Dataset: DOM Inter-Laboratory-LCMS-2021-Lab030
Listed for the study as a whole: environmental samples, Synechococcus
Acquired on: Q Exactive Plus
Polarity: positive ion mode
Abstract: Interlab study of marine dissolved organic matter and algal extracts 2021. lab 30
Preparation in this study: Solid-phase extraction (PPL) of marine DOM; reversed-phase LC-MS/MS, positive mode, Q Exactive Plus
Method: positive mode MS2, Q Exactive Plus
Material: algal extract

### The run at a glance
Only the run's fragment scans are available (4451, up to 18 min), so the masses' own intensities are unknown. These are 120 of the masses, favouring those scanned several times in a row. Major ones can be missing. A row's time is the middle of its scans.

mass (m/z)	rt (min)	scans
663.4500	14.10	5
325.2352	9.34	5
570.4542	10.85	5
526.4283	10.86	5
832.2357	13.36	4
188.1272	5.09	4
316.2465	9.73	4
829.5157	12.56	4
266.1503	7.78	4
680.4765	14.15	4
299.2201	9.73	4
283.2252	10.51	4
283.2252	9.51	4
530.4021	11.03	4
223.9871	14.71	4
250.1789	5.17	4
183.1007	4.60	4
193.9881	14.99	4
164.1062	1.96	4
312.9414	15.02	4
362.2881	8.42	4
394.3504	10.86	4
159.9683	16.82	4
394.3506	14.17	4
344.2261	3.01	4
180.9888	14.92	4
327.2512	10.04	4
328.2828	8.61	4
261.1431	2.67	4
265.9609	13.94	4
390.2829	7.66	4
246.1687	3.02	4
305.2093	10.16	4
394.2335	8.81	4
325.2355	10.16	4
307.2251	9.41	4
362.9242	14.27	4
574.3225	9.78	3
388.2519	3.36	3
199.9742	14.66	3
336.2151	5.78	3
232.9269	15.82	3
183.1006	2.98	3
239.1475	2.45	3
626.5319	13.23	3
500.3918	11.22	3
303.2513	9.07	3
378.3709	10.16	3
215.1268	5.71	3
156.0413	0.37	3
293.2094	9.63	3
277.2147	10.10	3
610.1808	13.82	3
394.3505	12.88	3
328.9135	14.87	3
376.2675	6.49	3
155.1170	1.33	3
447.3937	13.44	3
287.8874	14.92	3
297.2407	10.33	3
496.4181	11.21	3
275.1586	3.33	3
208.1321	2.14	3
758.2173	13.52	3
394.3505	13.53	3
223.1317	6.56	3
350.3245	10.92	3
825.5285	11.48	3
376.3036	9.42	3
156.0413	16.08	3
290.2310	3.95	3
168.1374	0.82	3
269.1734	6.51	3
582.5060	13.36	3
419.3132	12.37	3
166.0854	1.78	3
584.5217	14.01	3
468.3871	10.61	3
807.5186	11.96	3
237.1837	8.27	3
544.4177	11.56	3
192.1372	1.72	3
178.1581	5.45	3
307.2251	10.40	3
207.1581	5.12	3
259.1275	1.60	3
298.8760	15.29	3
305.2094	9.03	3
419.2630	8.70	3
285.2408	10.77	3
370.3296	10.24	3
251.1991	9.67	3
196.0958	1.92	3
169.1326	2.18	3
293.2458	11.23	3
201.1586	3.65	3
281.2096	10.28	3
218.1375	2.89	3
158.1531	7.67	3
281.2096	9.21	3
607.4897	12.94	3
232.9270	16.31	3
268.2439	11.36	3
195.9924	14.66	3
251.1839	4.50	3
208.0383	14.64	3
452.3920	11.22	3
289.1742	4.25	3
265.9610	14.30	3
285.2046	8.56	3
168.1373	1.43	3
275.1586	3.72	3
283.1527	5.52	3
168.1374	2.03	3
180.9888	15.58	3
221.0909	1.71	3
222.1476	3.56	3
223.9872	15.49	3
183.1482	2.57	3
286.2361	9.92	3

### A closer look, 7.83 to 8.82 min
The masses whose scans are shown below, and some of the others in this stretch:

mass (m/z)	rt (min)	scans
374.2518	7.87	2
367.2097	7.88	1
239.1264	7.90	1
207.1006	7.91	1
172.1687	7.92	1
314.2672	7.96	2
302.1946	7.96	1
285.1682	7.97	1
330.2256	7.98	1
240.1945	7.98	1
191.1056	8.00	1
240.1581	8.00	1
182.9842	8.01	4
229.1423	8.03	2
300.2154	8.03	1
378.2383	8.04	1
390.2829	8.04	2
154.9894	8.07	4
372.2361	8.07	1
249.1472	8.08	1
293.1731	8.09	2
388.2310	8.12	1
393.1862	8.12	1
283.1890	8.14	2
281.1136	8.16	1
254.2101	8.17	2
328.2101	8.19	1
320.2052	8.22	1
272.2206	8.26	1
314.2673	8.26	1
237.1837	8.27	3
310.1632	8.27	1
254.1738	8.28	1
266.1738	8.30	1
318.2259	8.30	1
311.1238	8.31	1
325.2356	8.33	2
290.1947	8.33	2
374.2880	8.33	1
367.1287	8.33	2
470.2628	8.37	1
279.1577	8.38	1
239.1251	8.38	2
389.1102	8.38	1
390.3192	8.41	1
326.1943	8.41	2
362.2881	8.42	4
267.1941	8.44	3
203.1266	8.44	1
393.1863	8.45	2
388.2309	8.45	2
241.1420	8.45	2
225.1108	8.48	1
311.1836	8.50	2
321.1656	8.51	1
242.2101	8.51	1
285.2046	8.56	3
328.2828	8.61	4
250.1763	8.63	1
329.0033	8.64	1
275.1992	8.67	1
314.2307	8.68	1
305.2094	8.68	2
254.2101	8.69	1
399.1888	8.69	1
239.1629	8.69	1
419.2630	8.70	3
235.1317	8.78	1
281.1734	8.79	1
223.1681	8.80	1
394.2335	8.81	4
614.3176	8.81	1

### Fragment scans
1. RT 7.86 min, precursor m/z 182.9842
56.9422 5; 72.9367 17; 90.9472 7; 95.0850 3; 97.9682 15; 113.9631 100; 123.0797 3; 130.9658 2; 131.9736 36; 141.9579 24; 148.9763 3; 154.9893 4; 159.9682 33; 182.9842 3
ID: Reads as inorganic or metal-containing ion. (p = 0.80)

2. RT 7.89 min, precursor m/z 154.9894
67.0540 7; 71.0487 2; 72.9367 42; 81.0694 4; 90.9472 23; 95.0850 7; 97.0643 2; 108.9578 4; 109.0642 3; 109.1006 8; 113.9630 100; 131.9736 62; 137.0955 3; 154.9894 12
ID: Reads as inorganic or metal-containing ion. (p = 0.80)

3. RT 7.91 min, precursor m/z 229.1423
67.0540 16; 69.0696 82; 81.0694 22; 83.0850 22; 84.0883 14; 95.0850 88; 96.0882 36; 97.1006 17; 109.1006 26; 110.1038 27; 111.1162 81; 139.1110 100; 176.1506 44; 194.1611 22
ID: Ion C12H21O4+, likely [M+H]+ of C12H20O4; structure open. (p = 0.80).
Annotated peaks:
67.0540 C5H7+
69.0696 C5H9+
81.0694 C6H9+
83.0850 C6H11+
95.0850 C7H11+
97.1006 C7H13+
109.1006 C8H13+
111.1162 C8H15+
139.1110 C9H15O+

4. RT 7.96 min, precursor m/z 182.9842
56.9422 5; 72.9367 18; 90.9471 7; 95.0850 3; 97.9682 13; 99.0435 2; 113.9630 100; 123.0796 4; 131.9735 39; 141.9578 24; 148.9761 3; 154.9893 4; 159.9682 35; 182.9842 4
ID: Reads as inorganic or metal-containing ion. (p = 0.80)

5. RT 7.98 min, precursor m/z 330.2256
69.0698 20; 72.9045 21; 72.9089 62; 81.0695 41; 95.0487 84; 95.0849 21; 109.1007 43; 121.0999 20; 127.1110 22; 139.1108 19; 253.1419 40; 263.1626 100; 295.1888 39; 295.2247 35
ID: Ion C17H32NO5+, likely [M+NH4]+ of C17H28O5; structure open. (p = 0.85).
Annotated peaks:
69.0698 C5H9+
81.0695 C6H9+
95.0487 C6H7O+
95.0849 C7H11+
109.1007 C8H13+
121.0999 C9H13+
127.1110 C8H15O+
139.1108 C9H15O+
253.1419 C14H21O4+
263.1626 C16H23O3+
295.1888 C17H27O4+

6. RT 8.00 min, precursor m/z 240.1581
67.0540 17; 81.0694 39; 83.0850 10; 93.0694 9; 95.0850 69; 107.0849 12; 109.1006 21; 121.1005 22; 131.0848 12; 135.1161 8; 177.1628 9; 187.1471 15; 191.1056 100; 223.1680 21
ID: Ion C13H22NO3+, likely [M+NH4]+ of C13H18O3; structure open. (p = 0.98).
Annotated peaks:
67.0540 C5H7+
81.0694 C6H9+
83.0850 C6H11+
93.0694 C7H9+
95.0850 C7H11+
107.0849 C8H11+
109.1006 C8H13+
121.1005 C9H13+
131.0848 C10H11+
135.1161 C10H15+
191.1056 C12H15O2+

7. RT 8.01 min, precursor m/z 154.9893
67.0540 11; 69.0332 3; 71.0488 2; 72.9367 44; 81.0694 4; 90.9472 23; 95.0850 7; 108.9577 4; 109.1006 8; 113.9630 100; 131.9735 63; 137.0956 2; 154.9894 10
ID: Reads as inorganic or metal-containing ion. (p = 0.80)

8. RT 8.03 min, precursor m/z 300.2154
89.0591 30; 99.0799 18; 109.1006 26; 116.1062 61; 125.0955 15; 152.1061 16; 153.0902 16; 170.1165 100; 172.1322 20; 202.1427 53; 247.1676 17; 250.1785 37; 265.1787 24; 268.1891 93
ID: The ion is C16H30NO4+. (p = 0.95).
Annotated peaks:
99.0799 C6H11O+
109.1006 C8H13+
116.1062 C6H14NO+
125.0955 C8H13O+
152.1061 C9H14NO+
153.0902 C9H13O2+
170.1165 C9H16NO2+
172.1322 C9H18NO2+
202.1427 C10H20NO3+
247.1676 C16H23O2+
250.1785 C15H24NO2+
265.1787 C16H25O3+
268.1891 C15H26NO3+

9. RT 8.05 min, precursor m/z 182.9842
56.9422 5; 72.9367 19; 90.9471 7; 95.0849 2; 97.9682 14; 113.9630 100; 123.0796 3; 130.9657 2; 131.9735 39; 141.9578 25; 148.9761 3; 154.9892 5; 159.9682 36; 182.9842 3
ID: Reads as inorganic or metal-containing ion. (p = 0.80)

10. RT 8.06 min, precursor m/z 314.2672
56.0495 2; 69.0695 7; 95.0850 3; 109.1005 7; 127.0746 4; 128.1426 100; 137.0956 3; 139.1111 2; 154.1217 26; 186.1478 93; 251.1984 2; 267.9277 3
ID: Ion C18H36NO3+, likely [M+H]+ of C18H35NO3; structure open. (p = 0.78).
Annotated peaks:
69.0695 C5H9+
109.1005 C8H13+
128.1426 C8H18N+
154.1217 C9H16NO+
186.1478 C10H20NO2+

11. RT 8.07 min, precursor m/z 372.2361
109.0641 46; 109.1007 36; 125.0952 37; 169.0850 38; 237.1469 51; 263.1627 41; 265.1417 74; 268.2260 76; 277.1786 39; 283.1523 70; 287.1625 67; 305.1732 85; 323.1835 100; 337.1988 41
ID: The ion is C19H34NO6+. (p = 0.98).
Annotated peaks:
109.0641 C7H9O+
109.1007 C8H13+
125.0952 C8H13O+
169.0850 C9H13O3+
237.1469 C14H21O3+
263.1627 C16H23O3+
268.2260 C16H30NO2+
277.1786 C17H25O3+
283.1523 C15H23O5+
287.1625 C18H23O3+
305.1732 C18H25O4+
323.1835 C18H27O5+
337.1988 C19H29O5+

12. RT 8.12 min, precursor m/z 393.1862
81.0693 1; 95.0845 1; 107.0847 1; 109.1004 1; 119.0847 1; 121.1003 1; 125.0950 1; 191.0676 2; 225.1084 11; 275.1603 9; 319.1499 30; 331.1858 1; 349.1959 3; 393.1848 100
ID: Ion C19H30NaO7+, likely [M+Na]+ of C19H30O7; structure open. (p = 0.95).
Annotated peaks:
107.0847 C8H11+
121.1003 C9H13+
125.0950 C8H13O+
191.0676 C9H12NaO3+
225.1084 C10H18NaO4+
275.1603 C15H24NaO3+
319.1499 C16H24NaO5+
349.1959 C18H30NaO5+
393.1848 C19H30NaO7+ (precursor)

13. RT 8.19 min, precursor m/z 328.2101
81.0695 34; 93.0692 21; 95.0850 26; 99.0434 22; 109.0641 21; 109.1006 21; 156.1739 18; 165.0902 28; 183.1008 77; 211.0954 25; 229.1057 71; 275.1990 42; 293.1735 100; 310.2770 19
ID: Ion C17H30NO5+, likely [M+NH4]+ of C17H26O5; structure open. (p = 0.96).
Annotated peaks:
81.0695 C6H9+
93.0692 C7H9+
95.0850 C7H11+
99.0434 C5H7O2+
109.0641 C7H9O+
109.1006 C8H13+
156.1739 C10H22N+
165.0902 C10H13O2+
183.1008 C10H15O3+
211.0954 C11H15O4+
229.1057 C11H17O5+
293.1735 C17H25O4+

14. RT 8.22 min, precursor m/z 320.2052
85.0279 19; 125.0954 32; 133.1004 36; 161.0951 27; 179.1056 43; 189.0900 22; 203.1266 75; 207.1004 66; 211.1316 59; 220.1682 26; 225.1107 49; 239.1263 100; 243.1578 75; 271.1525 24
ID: The ion is C15H30NO6+. (p = 1.00).
Annotated peaks:
85.0279 C4H5O2+
125.0954 C8H13O+
133.1004 C10H13+
161.0951 C11H13O+
189.0900 C12H13O2+
203.1266 C10H19O4+
207.1004 C12H15O3+
211.1316 C12H19O3+
220.1682 C14H22NO+
225.1107 C12H17O4+
239.1263 C13H19O4+
243.1578 C13H23O4+
271.1525 C14H23O5+

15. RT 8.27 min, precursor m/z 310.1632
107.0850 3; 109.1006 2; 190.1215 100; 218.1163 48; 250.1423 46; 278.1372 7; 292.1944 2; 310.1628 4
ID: The ion is C16H24NO5+. (p = 0.99).
Annotated peaks:
190.1215 C12H16NO+
218.1163 C13H16NO2+
250.1423 C14H20NO3+
278.1372 C15H20NO4+
310.1628 C16H24NO5+ (precursor)

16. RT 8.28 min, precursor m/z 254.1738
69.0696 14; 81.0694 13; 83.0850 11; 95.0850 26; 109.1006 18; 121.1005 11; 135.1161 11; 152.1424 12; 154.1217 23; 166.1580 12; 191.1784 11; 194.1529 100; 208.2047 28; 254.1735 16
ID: The ion is C14H24NO3+. (p = 0.99).
Annotated peaks:
69.0696 C5H9+
81.0694 C6H9+
83.0850 C6H11+
95.0850 C7H11+
109.1006 C8H13+
121.1005 C9H13+
135.1161 C10H15+
152.1424 C10H18N+
154.1217 C9H16NO+
166.1580 C11H20N+
194.1529 C12H20NO+
254.1735 C14H24NO3+ (precursor)

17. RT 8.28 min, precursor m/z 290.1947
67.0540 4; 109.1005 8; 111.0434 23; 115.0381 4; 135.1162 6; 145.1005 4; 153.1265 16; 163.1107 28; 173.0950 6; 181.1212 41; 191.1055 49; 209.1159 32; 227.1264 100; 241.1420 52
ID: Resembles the [M+NH4]+ spectrum of 4-Oxododecanedioic acid (O=C(O)CCCCCCCC(=O)CCC(=O)O, m/z 262.1649); the precursor differs by +C2H4. Ion C14H28NO5+, neutral C14H24O5. The scaffold is a hypothesis.
Annotated peaks:
109.1005 C8H13+
111.0434 C6H7O2+
135.1162 C10H15+
145.1005 C11H13+
153.1265 C10H17O+
163.1107 C11H15O+
173.0950 C12H13O+
181.1212 C11H17O2+
191.1055 C12H15O2+
209.1159 C12H17O3+
227.1264 C12H19O4+

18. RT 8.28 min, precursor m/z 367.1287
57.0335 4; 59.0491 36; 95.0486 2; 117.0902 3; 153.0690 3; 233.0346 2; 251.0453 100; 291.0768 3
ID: Ion C18H24O6P+, likely [M+H]+ of C18H23O6P; structure open. (p = 0.98).
Annotated peaks:
59.0491 C3H7O+
251.0453 C12H12O4P+

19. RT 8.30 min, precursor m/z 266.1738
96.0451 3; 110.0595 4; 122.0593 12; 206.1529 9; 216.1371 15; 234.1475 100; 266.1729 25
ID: The ion is C15H24NO3+. (p = 1.00).
Annotated peaks:
122.0593 C7H8NO+
206.1529 C13H20NO+
216.1371 C14H18NO+
234.1475 C14H20NO2+
266.1729 C15H24NO3+ (precursor)

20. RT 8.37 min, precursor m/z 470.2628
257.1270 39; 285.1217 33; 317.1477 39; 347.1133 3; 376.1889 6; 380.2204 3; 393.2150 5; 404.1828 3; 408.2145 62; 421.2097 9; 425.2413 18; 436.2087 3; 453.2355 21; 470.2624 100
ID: The ion is C26H36N3O5+. (p = 0.92).
Annotated peaks:
257.1270 C15H17N2O2+
285.1217 C16H17N2O3+
317.1477 C17H21N2O4+
376.1889 C24H26NO3+
380.2204 C24H30NO3+
393.2150 C24H29N2O3+
408.2145 C25H30NO4+
421.2097 C25H29N2O4+
425.2413 C25H33N2O4+
453.2355 C26H33N2O5+
470.2624 C26H36N3O5+ (precursor)

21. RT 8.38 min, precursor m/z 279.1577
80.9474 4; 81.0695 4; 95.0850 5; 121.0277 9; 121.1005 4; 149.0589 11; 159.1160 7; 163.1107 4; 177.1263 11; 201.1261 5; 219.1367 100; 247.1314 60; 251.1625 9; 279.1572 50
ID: The ion is C16H23O4+. (p = 1.00).
Annotated peaks:
81.0695 C6H9+
95.0850 C7H11+
121.0277 C7H5O2+
149.0589 C9H9O2+
159.1160 C12H15+
163.1107 C11H15O+
177.1263 C12H17O+
201.1261 C14H17O+
219.1367 C14H19O2+
247.1314 C15H19O3+
251.1625 C15H23O3+
279.1572 C16H23O4+ (precursor)

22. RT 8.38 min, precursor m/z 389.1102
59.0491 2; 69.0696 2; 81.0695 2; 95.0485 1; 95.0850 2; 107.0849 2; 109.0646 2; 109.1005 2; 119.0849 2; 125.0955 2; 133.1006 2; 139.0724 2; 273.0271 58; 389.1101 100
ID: Appears at about the same time as scan 18, and together they fit one molecule, C18H23O6P, as [M+H]+ there and [M+Na]+ here. That would make the ion C18H23NaO6P+.
Annotated peaks:
59.0491 C3H7O+
273.0271 C12H11NaO4P+
389.1101 C18H23NaO6P+ (precursor)

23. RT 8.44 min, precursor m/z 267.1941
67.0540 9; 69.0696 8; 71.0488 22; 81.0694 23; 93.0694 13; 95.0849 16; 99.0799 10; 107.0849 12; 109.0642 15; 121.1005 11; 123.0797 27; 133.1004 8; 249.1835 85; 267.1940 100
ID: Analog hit: FA 18:2;O3 | [M+H-2H2O]+ | delta -26.0157 | -C2H2. Ion formula C16H27O3+. Treat the relationship as a lead only.
Annotated peaks:
67.0540 C5H7+
69.0696 C5H9+
71.0488 C4H7O+
81.0694 C6H9+
93.0694 C7H9+
95.0849 C7H11+
99.0799 C6H11O+
107.0849 C8H11+
109.0642 C7H9O+
121.1005 C9H13+
123.0797 C8H11O+
133.1004 C10H13+
249.1835 C16H25O2+
267.1940 C16H27O3+ (precursor)

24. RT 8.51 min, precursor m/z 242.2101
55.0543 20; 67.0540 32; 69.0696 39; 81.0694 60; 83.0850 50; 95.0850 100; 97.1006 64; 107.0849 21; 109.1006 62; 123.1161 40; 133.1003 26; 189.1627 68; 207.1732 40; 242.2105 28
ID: The ion is C14H28NO2+. (p = 1.00).
Annotated peaks:
55.0543 C4H7+
67.0540 C5H7+
69.0696 C5H9+
81.0694 C6H9+
83.0850 C6H11+
95.0850 C7H11+
97.1006 C7H13+
107.0849 C8H11+
109.1006 C8H13+
123.1161 C9H15+
133.1003 C10H13+
189.1627 C14H21+
207.1732 C14H23O+
242.2105 C14H28NO2+ (precursor)

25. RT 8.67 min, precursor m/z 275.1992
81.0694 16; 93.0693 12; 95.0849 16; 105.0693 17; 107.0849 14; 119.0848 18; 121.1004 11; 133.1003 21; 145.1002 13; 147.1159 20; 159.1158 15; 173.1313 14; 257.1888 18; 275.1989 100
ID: The ion is C18H27O2+. (p = 1.00).
Annotated peaks:
81.0694 C6H9+
93.0693 C7H9+
95.0849 C7H11+
105.0693 C8H9+
107.0849 C8H11+
119.0848 C9H11+
121.1004 C9H13+
133.1003 C10H13+
145.1002 C11H13+
147.1159 C11H15+
159.1158 C12H15+
173.1313 C13H17+
257.1888 C18H25O+
275.1989 C18H27O2+ (precursor)

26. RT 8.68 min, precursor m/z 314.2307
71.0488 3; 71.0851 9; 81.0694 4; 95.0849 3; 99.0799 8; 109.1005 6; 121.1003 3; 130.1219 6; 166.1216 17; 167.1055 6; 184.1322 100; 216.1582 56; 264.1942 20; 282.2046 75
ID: The ion is C17H32NO4+. (p = 0.98).
Annotated peaks:
71.0851 C5H11+
99.0799 C6H11O+
109.1005 C8H13+
130.1219 C7H16NO+
166.1216 C10H16NO+
167.1055 C10H15O2+
184.1322 C10H18NO2+
216.1582 C11H22NO3+
264.1942 C16H26NO2+
282.2046 C16H28NO3+

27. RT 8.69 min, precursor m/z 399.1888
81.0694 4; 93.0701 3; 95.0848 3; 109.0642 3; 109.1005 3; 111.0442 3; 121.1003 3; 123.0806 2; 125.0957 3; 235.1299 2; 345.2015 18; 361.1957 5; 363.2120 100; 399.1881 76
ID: Ion C19H33ClNaO5+, likely [M+Na]+ of C19H33ClO5; structure open. (p = 0.93).
Annotated peaks:
81.0694 C6H9+
363.2120 C19H32NaO5+
399.1881 C19H33ClNaO5+ (precursor)

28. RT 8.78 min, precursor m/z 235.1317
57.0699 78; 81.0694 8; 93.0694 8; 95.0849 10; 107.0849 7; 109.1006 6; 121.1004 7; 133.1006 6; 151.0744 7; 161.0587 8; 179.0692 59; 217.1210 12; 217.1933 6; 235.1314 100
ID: The ion is C14H19O3+. (p = 1.00).
Annotated peaks:
57.0699 C4H9+
81.0694 C6H9+
93.0694 C7H9+
95.0849 C7H11+
107.0849 C8H11+
109.1006 C8H13+
121.1004 C9H13+
133.1006 C10H13+
151.0744 C9H11O2+
161.0587 C10H9O2+
179.0692 C10H11O3+
217.1210 C14H17O2+
235.1314 C14H19O3+ (precursor)

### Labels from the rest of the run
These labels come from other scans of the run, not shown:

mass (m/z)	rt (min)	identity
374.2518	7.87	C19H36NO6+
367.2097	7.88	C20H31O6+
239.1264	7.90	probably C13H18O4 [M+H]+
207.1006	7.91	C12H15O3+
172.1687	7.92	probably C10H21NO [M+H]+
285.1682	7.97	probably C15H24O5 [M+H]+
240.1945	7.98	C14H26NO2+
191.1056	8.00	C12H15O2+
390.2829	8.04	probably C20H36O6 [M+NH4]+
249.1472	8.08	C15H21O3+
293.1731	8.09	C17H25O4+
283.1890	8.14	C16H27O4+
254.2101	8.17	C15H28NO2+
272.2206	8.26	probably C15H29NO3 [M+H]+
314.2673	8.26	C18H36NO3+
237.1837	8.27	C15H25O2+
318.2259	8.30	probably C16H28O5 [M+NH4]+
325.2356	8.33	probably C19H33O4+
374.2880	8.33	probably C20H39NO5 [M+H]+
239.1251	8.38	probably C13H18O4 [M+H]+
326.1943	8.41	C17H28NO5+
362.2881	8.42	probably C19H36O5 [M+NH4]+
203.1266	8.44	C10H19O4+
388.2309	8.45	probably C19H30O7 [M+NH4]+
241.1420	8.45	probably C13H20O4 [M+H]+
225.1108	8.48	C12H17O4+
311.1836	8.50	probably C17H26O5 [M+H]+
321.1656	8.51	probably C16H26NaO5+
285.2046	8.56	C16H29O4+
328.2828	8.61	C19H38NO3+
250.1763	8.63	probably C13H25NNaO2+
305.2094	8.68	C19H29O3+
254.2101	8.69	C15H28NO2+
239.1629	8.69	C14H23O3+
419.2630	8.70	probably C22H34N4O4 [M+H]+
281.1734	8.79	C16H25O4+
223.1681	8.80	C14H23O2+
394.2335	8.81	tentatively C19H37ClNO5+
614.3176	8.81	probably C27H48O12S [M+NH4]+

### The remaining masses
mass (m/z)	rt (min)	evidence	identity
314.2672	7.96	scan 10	probably C18H35NO3 [M+H]+
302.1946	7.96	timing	probably [M+NH4]+ of the molecule that gives 285.1682 (C15H24O5)
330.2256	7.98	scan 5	probably C17H28O5 [M+NH4]+
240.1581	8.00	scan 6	probably C13H18O3 [M+NH4]+
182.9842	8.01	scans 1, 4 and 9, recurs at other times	probably an inorganic or metal-containing ion (perhaps background, or a peak's tail)
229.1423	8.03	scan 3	probably C12H20O4 [M+H]+
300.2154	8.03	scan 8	C16H30NO4+
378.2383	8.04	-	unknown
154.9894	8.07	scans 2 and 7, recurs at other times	probably an inorganic or metal-containing ion (perhaps background, or a peak's tail)
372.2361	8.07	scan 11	C19H34NO6+
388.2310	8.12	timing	probably [M+NH4]+ of the molecule that gives 393.1862 (C19H30O7)
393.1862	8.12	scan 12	probably C19H30O7 [M+Na]+
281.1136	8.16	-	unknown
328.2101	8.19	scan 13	probably C17H26O5 [M+NH4]+
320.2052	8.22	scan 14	C15H30NO6+
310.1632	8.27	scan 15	C16H24NO5+
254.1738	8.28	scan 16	C14H24NO3+
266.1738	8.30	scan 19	C15H24NO3+
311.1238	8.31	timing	probably [M+K]+ of the molecule that gives 290.1947 (C14H24O5)
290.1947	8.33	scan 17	probably C14H24O5 [M+NH4]+
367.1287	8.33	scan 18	probably C18H23O6P [M+H]+
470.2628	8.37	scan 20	C26H36N3O5+
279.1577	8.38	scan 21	C16H23O4+
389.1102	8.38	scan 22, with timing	probably [M+Na]+ of the molecule that gives 367.1287 (C18H23O6P)
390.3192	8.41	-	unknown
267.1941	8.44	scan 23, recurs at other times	C16H27O3+ (perhaps background, or a peak's tail)
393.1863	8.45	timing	probably [M+Na]+ of the molecule that gives 388.2309 (C19H30O7)
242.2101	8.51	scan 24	C14H28NO2+
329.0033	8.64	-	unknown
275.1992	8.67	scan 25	C18H27O2+
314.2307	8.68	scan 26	C17H32NO4+
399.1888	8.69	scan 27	probably C19H33ClO5 [M+Na]+
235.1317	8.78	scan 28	C14H19O3+

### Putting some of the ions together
- At 7.97 min, 2 masses probably come from one molecule, C15H24O5: 285.1682 [M+H]+ and 302.1946 [M+NH4]+.
- At 8.12 min, 2 masses probably come from one molecule, C19H30O7: 393.1862 [M+Na]+ and 388.2310 [M+NH4]+.
- At 8.33 min, 2 masses probably come from one molecule, C14H24O5: 290.1947 [M+NH4]+ and 311.1238 [M+K]+.
- At 8.33 min, 2 masses probably come from one molecule, C18H23O6P: 367.1287 [M+H]+ and 389.1102 [M+Na]+.
- At 8.45 min, 2 masses probably come from one molecule, C19H30O7: 388.2309 [M+NH4]+ and 393.1863 [M+Na]+.